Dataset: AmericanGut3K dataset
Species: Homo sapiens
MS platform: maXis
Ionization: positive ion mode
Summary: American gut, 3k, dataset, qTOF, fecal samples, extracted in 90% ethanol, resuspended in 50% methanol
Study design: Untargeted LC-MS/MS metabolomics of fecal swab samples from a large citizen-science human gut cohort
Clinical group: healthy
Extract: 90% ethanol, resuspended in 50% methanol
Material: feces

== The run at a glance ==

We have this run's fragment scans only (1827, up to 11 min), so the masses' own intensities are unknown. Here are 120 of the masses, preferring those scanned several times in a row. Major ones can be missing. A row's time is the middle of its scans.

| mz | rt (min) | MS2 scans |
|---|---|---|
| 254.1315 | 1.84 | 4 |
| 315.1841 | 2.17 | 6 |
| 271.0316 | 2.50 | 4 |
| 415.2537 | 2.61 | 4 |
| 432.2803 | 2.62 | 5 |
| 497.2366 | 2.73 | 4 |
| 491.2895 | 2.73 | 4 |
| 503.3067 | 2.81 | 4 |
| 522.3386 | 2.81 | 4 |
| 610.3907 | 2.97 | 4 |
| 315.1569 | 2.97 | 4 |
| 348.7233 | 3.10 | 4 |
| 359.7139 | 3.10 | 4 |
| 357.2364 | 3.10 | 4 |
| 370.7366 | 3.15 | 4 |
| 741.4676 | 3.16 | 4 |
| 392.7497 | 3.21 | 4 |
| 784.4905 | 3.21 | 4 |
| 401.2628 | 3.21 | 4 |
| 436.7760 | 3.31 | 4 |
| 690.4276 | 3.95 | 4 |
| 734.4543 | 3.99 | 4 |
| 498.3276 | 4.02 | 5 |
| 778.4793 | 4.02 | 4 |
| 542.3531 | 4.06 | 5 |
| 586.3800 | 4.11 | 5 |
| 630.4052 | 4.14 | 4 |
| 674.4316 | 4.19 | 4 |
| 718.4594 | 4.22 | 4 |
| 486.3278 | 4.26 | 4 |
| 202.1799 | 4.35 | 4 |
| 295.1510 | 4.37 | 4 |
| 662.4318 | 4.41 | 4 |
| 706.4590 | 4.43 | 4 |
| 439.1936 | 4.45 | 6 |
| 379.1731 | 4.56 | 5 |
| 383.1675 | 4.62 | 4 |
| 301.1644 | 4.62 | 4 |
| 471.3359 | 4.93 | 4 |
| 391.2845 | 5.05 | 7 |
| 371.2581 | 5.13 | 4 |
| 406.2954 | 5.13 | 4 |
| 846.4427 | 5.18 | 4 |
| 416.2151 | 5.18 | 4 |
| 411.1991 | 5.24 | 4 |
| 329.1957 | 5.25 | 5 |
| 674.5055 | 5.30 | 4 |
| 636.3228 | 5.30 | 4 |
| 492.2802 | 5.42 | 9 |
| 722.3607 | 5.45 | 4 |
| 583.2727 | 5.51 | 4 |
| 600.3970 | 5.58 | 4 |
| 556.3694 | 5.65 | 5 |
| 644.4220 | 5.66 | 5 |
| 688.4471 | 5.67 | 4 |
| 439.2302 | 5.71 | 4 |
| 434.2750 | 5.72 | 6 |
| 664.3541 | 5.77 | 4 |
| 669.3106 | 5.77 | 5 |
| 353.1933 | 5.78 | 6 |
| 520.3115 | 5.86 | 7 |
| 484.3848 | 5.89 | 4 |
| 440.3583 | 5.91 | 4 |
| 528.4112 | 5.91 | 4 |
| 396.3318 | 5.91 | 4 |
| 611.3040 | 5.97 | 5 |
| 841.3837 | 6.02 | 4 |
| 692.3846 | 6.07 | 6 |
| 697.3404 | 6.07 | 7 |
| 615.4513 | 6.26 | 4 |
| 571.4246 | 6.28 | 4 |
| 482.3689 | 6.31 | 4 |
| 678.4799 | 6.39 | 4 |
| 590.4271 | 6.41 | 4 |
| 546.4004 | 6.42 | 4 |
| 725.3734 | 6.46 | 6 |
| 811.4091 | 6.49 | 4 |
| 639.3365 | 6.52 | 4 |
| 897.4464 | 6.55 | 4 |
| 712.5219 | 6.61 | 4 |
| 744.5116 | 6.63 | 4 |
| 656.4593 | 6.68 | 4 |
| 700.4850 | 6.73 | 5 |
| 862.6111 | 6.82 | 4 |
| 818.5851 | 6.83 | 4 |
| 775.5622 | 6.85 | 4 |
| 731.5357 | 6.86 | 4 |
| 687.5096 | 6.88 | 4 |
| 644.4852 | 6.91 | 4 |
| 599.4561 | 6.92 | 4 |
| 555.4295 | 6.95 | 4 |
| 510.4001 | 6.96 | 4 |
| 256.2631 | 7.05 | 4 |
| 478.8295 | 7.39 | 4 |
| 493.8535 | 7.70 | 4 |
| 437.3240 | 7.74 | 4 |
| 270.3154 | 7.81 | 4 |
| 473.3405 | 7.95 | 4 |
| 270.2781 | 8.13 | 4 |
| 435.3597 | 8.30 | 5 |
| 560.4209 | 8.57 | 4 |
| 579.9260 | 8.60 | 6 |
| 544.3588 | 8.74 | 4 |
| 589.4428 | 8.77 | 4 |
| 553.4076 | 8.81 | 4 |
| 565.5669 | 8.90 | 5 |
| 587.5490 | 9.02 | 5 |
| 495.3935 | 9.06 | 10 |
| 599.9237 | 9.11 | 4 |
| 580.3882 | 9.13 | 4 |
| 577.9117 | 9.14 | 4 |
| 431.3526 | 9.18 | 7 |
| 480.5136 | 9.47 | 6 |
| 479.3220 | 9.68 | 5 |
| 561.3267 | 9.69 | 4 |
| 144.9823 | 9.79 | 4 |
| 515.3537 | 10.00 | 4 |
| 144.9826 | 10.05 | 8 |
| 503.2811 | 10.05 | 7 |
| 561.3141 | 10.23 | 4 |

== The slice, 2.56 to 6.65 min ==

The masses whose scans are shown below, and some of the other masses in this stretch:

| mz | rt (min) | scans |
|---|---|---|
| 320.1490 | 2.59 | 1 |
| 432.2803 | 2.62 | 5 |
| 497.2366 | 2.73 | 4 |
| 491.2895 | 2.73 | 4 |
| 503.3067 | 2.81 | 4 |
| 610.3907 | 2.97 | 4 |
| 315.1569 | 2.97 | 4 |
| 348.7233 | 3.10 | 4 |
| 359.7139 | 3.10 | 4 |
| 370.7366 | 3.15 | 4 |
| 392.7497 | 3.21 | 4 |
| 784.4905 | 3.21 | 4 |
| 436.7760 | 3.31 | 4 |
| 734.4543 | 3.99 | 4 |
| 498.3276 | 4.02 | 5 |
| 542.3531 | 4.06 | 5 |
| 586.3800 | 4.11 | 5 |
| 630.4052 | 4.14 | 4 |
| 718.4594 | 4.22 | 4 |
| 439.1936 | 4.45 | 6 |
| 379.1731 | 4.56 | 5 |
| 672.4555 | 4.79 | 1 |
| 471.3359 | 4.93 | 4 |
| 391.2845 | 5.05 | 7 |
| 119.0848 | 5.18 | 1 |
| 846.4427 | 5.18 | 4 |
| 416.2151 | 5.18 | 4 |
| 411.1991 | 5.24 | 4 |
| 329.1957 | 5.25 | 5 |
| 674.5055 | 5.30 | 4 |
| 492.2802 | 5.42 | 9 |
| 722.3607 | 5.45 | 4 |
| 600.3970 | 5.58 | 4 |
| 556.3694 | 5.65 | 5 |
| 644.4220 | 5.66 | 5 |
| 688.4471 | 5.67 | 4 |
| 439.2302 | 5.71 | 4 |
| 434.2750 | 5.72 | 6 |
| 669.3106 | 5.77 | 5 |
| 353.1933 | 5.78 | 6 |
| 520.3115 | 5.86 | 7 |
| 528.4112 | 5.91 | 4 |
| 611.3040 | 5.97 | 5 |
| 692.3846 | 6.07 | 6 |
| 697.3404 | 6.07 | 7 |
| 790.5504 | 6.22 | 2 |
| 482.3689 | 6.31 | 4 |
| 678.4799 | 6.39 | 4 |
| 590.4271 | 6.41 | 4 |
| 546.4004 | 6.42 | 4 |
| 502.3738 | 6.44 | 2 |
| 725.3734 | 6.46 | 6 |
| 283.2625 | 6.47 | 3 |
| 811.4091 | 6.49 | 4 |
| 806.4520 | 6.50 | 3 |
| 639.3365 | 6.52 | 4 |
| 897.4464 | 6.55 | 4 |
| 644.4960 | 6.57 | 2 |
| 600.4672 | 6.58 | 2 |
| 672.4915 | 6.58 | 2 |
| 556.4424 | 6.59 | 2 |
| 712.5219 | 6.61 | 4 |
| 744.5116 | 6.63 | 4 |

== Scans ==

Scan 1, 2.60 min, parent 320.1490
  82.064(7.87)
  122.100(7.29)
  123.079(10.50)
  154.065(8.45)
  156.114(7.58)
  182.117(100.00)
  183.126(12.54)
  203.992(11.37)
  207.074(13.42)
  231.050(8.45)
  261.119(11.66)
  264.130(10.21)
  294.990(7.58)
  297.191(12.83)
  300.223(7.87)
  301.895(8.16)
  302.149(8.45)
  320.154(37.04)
Best ion formula, uncertain: C17H22NO5+.

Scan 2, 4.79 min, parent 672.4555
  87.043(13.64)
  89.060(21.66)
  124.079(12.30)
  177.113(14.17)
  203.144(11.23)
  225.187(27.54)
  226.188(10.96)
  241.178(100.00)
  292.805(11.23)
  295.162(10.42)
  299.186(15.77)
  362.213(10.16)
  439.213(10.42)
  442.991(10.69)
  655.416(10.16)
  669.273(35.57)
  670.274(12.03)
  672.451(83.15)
By mass alone: 89.060 C4H9O2+, 87.043 C4H7O2+.

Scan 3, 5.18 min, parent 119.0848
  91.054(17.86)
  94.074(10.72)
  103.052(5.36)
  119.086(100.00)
Mass differences fit C2H4 to 91.054. Ion formula C9H11+; adduct and structure open. A better scan would help confirm this.

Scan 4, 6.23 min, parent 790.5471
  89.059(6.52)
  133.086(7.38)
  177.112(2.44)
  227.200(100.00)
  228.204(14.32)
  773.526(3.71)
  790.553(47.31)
Fragments: 227.200 C14H27O2+, 89.059 C4H9O2+. [M+NH4]+ of C38H76O15; probably CCCCCCCCCCCC(=O)OCCOCCOCCOCCOCCOCCOCCOCCOCCOCCOCCOCCOCCO or a near isomer. Class: Fatty Acyls.

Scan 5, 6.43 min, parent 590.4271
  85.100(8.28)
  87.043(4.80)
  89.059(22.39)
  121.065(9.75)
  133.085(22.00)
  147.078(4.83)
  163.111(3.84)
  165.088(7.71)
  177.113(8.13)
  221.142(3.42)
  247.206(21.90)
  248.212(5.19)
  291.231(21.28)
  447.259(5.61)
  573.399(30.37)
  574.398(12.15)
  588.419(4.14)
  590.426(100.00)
Mass differences fit NH3 to 573.399. Peaks explained: 573.399 C31H57O9+, 291.231 C19H31O2+, 247.206 C17H27O+, 121.065 C8H9O+. C31H60NO9+; most likely C31H56O9 as [M+NH4]+. No structure assigned.
Structure candidates for C31H56O9 [M+NH4]+, most likely first:
CCCCCCC(C)(C)c1ccc(OCCOCCOCCOCCOCCOCCOCCOCCO)cc1, p=0.19
CCCCCCCCCc1ccc(OCCOCCOCCOCCOCCOCCOCCOCCO)cc1, p=0.18
something else, p=0.63

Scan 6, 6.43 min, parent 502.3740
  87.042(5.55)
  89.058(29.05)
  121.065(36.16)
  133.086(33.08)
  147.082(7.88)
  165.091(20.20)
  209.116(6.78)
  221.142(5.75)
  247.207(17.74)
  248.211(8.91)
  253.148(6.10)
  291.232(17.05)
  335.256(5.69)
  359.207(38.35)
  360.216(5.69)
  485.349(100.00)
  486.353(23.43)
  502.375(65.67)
Mass differences fit NH3 to 485.349. C27H52NO7+; most likely C27H48O7 as [M+NH4]+. No structure assigned.
Structure candidates for C27H48O7 [M+NH4]+, most likely first:
CCCCCCC(C)(C)c1ccc(OCCOCCOCCOCCOCCOCCO)cc1, p=0.50
something else, p=0.50

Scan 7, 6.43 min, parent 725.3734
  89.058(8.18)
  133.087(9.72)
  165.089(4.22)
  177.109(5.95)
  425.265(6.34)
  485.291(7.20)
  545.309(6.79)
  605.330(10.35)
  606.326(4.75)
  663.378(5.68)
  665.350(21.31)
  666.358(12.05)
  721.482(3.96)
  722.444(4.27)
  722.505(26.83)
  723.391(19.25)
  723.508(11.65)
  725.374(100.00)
Mass differences fit C2H4O2 to 665.350, C6H12O6 to 545.309. Best ion formula, uncertain: C35H58NaO14+. A better scan would help confirm this.

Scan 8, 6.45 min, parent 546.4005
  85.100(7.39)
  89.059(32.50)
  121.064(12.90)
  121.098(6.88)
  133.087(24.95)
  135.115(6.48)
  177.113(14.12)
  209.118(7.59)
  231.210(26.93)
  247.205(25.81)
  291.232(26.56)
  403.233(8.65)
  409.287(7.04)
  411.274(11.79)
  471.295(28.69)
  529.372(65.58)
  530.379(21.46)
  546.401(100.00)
Mass differences fit NH3 to 529.372. Assigned ions: 529.372 C29H53O8+, 291.232 C19H31O2+, 247.205 C17H27O+, 231.210 C17H27+. C29H56NO8+; most likely C29H52O8 as [M+NH4]+. No structure assigned.
Structure candidates for C29H52O8 [M+NH4]+, most likely first:
CCCCCCC(C)(C)c1ccc(OCCOCCOCCOCCOCCOCCOCCO)cc1, p=0.21
CCCCCCCCCc1ccc(OCCOCCOCCOCCOCCOCCOCCO)cc1, p=0.12
something else, p=0.67

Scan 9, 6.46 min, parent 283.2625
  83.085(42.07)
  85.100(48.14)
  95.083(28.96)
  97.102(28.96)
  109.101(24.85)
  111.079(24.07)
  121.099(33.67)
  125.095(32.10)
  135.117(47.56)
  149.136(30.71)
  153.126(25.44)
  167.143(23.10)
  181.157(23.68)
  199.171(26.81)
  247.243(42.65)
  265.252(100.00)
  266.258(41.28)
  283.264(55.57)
Mass differences fit H2O to 265.252. Fragment formulas: 265.252 C18H33O+, 135.117 C10H15+. Ion formula C18H35O2+; adduct and structure open.

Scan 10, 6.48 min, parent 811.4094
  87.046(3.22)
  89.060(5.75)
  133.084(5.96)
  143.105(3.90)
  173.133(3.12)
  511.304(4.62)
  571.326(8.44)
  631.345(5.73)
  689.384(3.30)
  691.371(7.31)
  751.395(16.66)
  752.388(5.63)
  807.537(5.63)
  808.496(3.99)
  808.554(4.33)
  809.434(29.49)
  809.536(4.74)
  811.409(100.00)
Mass differences fit C6H12O6 to 631.345. Best ion formula, uncertain: C39H64NaO16+. A better scan would help confirm this.

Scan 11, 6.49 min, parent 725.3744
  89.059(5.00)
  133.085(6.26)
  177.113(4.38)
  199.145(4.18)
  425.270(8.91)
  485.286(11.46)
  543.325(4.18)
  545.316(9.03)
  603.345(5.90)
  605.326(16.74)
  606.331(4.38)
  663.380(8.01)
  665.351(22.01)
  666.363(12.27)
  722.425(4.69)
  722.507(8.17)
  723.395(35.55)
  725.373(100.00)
Mass differences fit C2H4O2 to 665.351. Best ion formula, uncertain: C35H58NaO14+. A better scan would help confirm this.

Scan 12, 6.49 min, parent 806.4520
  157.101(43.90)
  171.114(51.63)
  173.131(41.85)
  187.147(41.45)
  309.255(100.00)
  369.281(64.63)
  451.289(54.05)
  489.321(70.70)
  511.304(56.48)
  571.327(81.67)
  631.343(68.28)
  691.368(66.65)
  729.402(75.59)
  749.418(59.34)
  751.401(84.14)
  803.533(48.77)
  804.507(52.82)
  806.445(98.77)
Fragment formulas: 729.402 C37H61O14+, 691.368 C37H55O12+, 489.321 C29H45O6+, 451.289 C22H43O9+, 309.255 C23H33+, 157.101 C12H13+. Best ion formula, uncertain: C39H68NO16+.

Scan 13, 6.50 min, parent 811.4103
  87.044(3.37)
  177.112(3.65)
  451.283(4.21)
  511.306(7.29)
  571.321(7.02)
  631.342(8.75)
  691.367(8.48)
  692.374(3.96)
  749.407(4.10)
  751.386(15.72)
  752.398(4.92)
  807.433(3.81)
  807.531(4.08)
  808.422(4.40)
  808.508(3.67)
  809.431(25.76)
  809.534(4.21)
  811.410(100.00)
Mass differences fit C2H4O2 to 751.386. Best ion formula, uncertain: C41H63O16+. A better scan would help confirm this.

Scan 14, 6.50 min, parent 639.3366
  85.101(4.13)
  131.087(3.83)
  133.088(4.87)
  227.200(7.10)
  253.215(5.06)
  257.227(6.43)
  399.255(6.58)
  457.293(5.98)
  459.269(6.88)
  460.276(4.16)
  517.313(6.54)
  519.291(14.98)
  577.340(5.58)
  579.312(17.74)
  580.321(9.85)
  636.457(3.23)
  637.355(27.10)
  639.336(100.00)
Mass differences fit C2H4O2 to 579.312. Best ion formula, uncertain: C31H52NaO12+. A better scan would help confirm this.

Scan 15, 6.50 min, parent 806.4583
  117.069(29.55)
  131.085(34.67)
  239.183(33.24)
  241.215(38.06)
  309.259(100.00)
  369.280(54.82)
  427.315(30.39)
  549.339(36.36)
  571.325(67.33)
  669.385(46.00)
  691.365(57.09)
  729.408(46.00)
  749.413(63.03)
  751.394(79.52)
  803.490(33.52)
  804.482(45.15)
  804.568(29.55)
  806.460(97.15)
Best ion formula, uncertain: C39H68NO16+. A better scan would help confirm this.

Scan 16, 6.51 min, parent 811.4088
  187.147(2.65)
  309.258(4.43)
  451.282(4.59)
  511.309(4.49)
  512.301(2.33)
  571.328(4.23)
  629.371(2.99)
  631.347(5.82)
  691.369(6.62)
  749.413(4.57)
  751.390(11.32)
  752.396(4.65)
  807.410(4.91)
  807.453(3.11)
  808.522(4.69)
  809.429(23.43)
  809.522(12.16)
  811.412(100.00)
Mass differences fit C2H4O2 to 751.390, C6H12O6 to 631.347. Best ion formula, uncertain: C39H64NaO16+. A better scan would help confirm this.

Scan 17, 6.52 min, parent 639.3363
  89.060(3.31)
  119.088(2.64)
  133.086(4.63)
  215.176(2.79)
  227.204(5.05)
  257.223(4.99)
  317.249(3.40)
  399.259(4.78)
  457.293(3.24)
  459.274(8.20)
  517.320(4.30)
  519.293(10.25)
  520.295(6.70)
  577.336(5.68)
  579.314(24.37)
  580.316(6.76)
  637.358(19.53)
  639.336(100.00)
Mass differences fit C2H4O2 to 579.314, C6H12O6 to 459.274. Best ion formula, uncertain: C31H52NaO12+. A better scan would help confirm this.

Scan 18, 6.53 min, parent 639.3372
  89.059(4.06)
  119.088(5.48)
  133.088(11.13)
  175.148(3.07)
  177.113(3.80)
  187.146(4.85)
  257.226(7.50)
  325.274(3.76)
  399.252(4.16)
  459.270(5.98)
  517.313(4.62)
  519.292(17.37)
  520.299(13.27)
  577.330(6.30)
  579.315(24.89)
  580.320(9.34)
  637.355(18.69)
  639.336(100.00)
Mass differences fit C2H4O2 to 579.315, C6H12O6 to 459.270. Best ion formula, uncertain: C31H52NaO12+. A better scan would help confirm this.

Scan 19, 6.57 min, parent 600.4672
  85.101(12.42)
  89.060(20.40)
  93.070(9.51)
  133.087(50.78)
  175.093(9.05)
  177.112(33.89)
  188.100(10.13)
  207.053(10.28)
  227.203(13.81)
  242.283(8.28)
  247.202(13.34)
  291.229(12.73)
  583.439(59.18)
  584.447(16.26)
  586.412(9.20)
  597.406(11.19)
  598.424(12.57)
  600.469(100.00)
Mass differences fit NH3 to 583.439. Assigned ions: 583.439 C30H63O10+, 291.229 C19H31O2+, 242.283 C16H36N+, 93.070 C7H9+, 89.060 C4H9O2+, 85.101 C6H13+. Tentatively Polidocanol, CCCCCCCCCCCCOCCOCCOCCOCCOCCOCCOCCOCCOCCO or a related isomer (C30H62O10, [M+NH4]+).

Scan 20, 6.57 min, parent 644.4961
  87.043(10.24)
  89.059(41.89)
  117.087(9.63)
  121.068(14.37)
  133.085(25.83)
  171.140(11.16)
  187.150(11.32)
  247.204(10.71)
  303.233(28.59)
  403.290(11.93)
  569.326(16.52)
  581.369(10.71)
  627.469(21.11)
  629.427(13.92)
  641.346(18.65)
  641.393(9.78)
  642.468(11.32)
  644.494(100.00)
Mass differences fit NH3 to 627.469. Assigned ions: 303.233 C20H31O2+, 89.059 C4H9O2+. Best ion formula, uncertain: C32H70NO11+.

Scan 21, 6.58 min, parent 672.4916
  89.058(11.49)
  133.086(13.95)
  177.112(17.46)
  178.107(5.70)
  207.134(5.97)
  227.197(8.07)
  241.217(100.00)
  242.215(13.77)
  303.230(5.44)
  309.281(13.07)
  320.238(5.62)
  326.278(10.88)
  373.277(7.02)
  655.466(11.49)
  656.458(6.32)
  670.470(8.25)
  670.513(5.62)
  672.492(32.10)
Mass differences fit NH3 to 655.466. Best ion formula, uncertain: C33H70NO12+. The call may need more than this one scan.
Structure candidates for C33H66O12 [M+NH4]+, most likely first:
CCCCCCCCCCCCCOCCOCCOCCOCCOCCOCCOCCOCCOCCOCC(=O)O, p=0.33
something else, p=0.67

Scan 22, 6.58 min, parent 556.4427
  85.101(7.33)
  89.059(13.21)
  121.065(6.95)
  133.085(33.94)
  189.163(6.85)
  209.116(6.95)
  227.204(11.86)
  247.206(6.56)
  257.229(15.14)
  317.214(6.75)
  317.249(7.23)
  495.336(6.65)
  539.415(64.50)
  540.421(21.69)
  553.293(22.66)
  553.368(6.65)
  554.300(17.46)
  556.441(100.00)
Mass differences fit NH3 to 539.415. Assigned product ions: 539.415 C28H59O9+, 209.116 C12H17O3+, 189.163 C14H21+, 121.065 C8H9O+, 89.059 C4H9O2+, 85.101 C6H13+. C28H62NO9+; most likely C28H58O9 as [M+NH4]+. No structure assigned.
Structure candidates for C28H58O9 [M+NH4]+, most likely first:
Octaethylene glycol monododecyl ether, CCCCCCCCCCCCOCCOCCOCCOCCOCCOCCOCCOCCO, p=0.50
CCCCCCCCCCOCCOCCOCCOCCOCCOCCOCCOCCOCC, p=0.06
something else, p=0.44

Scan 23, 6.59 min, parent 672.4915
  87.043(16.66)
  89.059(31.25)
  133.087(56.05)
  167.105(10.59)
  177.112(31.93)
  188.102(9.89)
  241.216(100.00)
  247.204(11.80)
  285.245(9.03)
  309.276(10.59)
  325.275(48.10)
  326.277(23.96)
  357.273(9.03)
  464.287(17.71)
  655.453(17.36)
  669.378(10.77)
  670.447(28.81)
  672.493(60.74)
Best ion formula, uncertain: C33H70NO12+. The call may need more than this one scan.
Structure candidates for C33H66O12 [M+NH4]+, most likely first:
CCCCCCCCCCCCCOCCOCCOCCOCCOCCOCCOCCOCCOCCOCC(=O)O, p=0.33
something else, p=0.67

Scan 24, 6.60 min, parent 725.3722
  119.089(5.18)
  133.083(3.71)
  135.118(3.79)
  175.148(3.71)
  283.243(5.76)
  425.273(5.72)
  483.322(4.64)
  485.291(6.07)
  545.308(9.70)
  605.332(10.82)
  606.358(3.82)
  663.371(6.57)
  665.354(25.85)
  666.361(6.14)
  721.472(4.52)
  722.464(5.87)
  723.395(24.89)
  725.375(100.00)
Mass differences fit C6H12O6 to 545.308. Best ion formula, uncertain: C35H58NaO14+. A better scan would help confirm this.

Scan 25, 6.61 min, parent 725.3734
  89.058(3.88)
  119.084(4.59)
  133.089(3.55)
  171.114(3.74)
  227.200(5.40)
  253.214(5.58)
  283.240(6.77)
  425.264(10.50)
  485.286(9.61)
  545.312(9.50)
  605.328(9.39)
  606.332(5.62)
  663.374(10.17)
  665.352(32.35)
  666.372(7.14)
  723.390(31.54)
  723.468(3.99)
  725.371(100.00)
Mass differences fit C2H4O2 to 665.352, C6H12O6 to 545.312. Best ion formula, uncertain: C35H58NaO14+. A better scan would help confirm this.

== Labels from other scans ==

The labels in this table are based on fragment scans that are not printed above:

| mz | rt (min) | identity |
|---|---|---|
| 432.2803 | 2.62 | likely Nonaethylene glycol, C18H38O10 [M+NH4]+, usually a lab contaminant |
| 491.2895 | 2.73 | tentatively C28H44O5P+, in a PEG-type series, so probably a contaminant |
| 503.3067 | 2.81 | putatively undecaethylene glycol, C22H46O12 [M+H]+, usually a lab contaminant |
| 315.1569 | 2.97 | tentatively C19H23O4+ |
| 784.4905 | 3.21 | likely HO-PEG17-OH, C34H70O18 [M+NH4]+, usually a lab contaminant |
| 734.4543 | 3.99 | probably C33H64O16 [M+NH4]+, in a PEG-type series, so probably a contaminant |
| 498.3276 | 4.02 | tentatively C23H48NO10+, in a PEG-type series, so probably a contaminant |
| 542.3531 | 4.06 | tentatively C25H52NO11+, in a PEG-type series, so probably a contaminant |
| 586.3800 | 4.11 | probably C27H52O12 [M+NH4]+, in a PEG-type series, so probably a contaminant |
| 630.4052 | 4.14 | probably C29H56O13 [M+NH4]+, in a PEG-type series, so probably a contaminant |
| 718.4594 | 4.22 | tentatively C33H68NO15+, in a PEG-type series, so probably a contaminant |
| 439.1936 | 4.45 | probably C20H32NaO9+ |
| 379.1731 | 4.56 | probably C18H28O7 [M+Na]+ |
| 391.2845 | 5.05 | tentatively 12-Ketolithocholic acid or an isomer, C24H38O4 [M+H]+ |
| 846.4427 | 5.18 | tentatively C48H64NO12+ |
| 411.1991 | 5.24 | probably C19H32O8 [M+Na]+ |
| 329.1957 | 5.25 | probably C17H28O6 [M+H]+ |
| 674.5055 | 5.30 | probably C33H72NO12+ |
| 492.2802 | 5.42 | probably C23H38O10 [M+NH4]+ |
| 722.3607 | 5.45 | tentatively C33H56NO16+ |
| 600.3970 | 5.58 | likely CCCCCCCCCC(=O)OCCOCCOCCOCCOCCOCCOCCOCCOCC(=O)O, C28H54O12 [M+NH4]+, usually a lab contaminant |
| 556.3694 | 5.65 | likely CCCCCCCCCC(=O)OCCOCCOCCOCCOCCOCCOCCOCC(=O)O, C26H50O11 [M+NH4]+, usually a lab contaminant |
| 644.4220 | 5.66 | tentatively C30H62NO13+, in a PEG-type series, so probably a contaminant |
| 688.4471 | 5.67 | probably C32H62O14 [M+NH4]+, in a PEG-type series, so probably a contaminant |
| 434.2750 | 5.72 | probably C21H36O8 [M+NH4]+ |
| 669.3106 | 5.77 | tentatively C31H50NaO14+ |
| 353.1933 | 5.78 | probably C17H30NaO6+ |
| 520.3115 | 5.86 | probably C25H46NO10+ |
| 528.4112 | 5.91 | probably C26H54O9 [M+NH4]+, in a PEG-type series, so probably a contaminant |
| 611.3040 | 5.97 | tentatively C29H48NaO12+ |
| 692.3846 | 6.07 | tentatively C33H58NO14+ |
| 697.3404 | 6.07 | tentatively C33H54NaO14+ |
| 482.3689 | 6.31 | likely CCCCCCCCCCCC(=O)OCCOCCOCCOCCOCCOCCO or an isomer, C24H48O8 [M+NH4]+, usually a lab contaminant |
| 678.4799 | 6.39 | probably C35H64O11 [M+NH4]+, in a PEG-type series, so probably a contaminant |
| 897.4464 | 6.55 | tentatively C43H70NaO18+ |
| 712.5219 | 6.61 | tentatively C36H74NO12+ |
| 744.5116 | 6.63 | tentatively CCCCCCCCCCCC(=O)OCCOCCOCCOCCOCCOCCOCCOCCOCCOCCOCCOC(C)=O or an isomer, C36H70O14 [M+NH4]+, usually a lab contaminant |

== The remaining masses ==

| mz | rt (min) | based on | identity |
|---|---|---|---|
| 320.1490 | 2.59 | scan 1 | tentatively C17H22NO5+ |
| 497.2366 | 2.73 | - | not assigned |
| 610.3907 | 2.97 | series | likely an ethoxylated polymer, one of a series 44.026 Da apart in neutral mass |
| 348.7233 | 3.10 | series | likely an ethoxylated polymer, one of a series 44.026 Da apart in neutral mass |
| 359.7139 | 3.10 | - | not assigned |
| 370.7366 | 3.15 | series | likely an ethoxylated polymer, one of a series 44.026 Da apart in neutral mass |
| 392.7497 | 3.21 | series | likely an ethoxylated polymer, one of a series 44.026 Da apart in neutral mass |
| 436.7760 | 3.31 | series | likely an ethoxylated polymer, one of a series 44.026 Da apart in neutral mass |
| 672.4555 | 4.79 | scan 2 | not assigned |
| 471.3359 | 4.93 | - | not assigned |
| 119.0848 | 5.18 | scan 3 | probably C9H11+ |
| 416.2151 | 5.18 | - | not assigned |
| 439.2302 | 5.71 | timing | probably [M+Na]+ of the molecule that gives 434.2750 (C21H36O8) |
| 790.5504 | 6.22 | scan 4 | likely CCCCCCCCCCCC(=O)OCCOCCOCCOCCOCCOCCOCCOCCOCCOCCOCCOCCOCCO or an isomer, C38H76O15 [M+NH4]+, usually a lab contaminant |
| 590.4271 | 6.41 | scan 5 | probably C31H56O9 [M+NH4]+, in a PEG-type series, so probably a contaminant |
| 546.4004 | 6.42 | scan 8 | probably C29H52O8 [M+NH4]+, in a PEG-type series, so probably a contaminant |
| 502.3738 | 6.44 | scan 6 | probably C27H48O7 [M+NH4]+, in a PEG-type series, so probably a contaminant |
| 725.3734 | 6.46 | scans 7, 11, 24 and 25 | tentatively C35H58NaO14+ |
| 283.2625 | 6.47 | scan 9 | probably C18H35O2+ |
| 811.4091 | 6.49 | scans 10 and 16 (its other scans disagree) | tentatively C39H64NaO16+ |
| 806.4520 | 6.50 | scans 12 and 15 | tentatively C39H68NO16+ |
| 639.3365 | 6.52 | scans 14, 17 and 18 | tentatively C31H52NaO12+ |
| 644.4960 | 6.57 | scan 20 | tentatively C32H70NO11+, in a PEG-type series, so probably a contaminant |
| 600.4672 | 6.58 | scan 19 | tentatively Polidocanol or an isomer, C30H62O10 [M+NH4]+, usually a lab contaminant |
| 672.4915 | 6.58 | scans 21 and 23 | tentatively C33H70NO12+ |
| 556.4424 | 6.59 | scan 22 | probably C28H58O9 [M+NH4]+, in a PEG-type series, so probably a contaminant |

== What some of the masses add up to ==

- At 5.72 min, 2 masses probably come from one molecule, C21H36O8: 434.2750 [M+NH4]+ and 439.2302 [M+Na]+.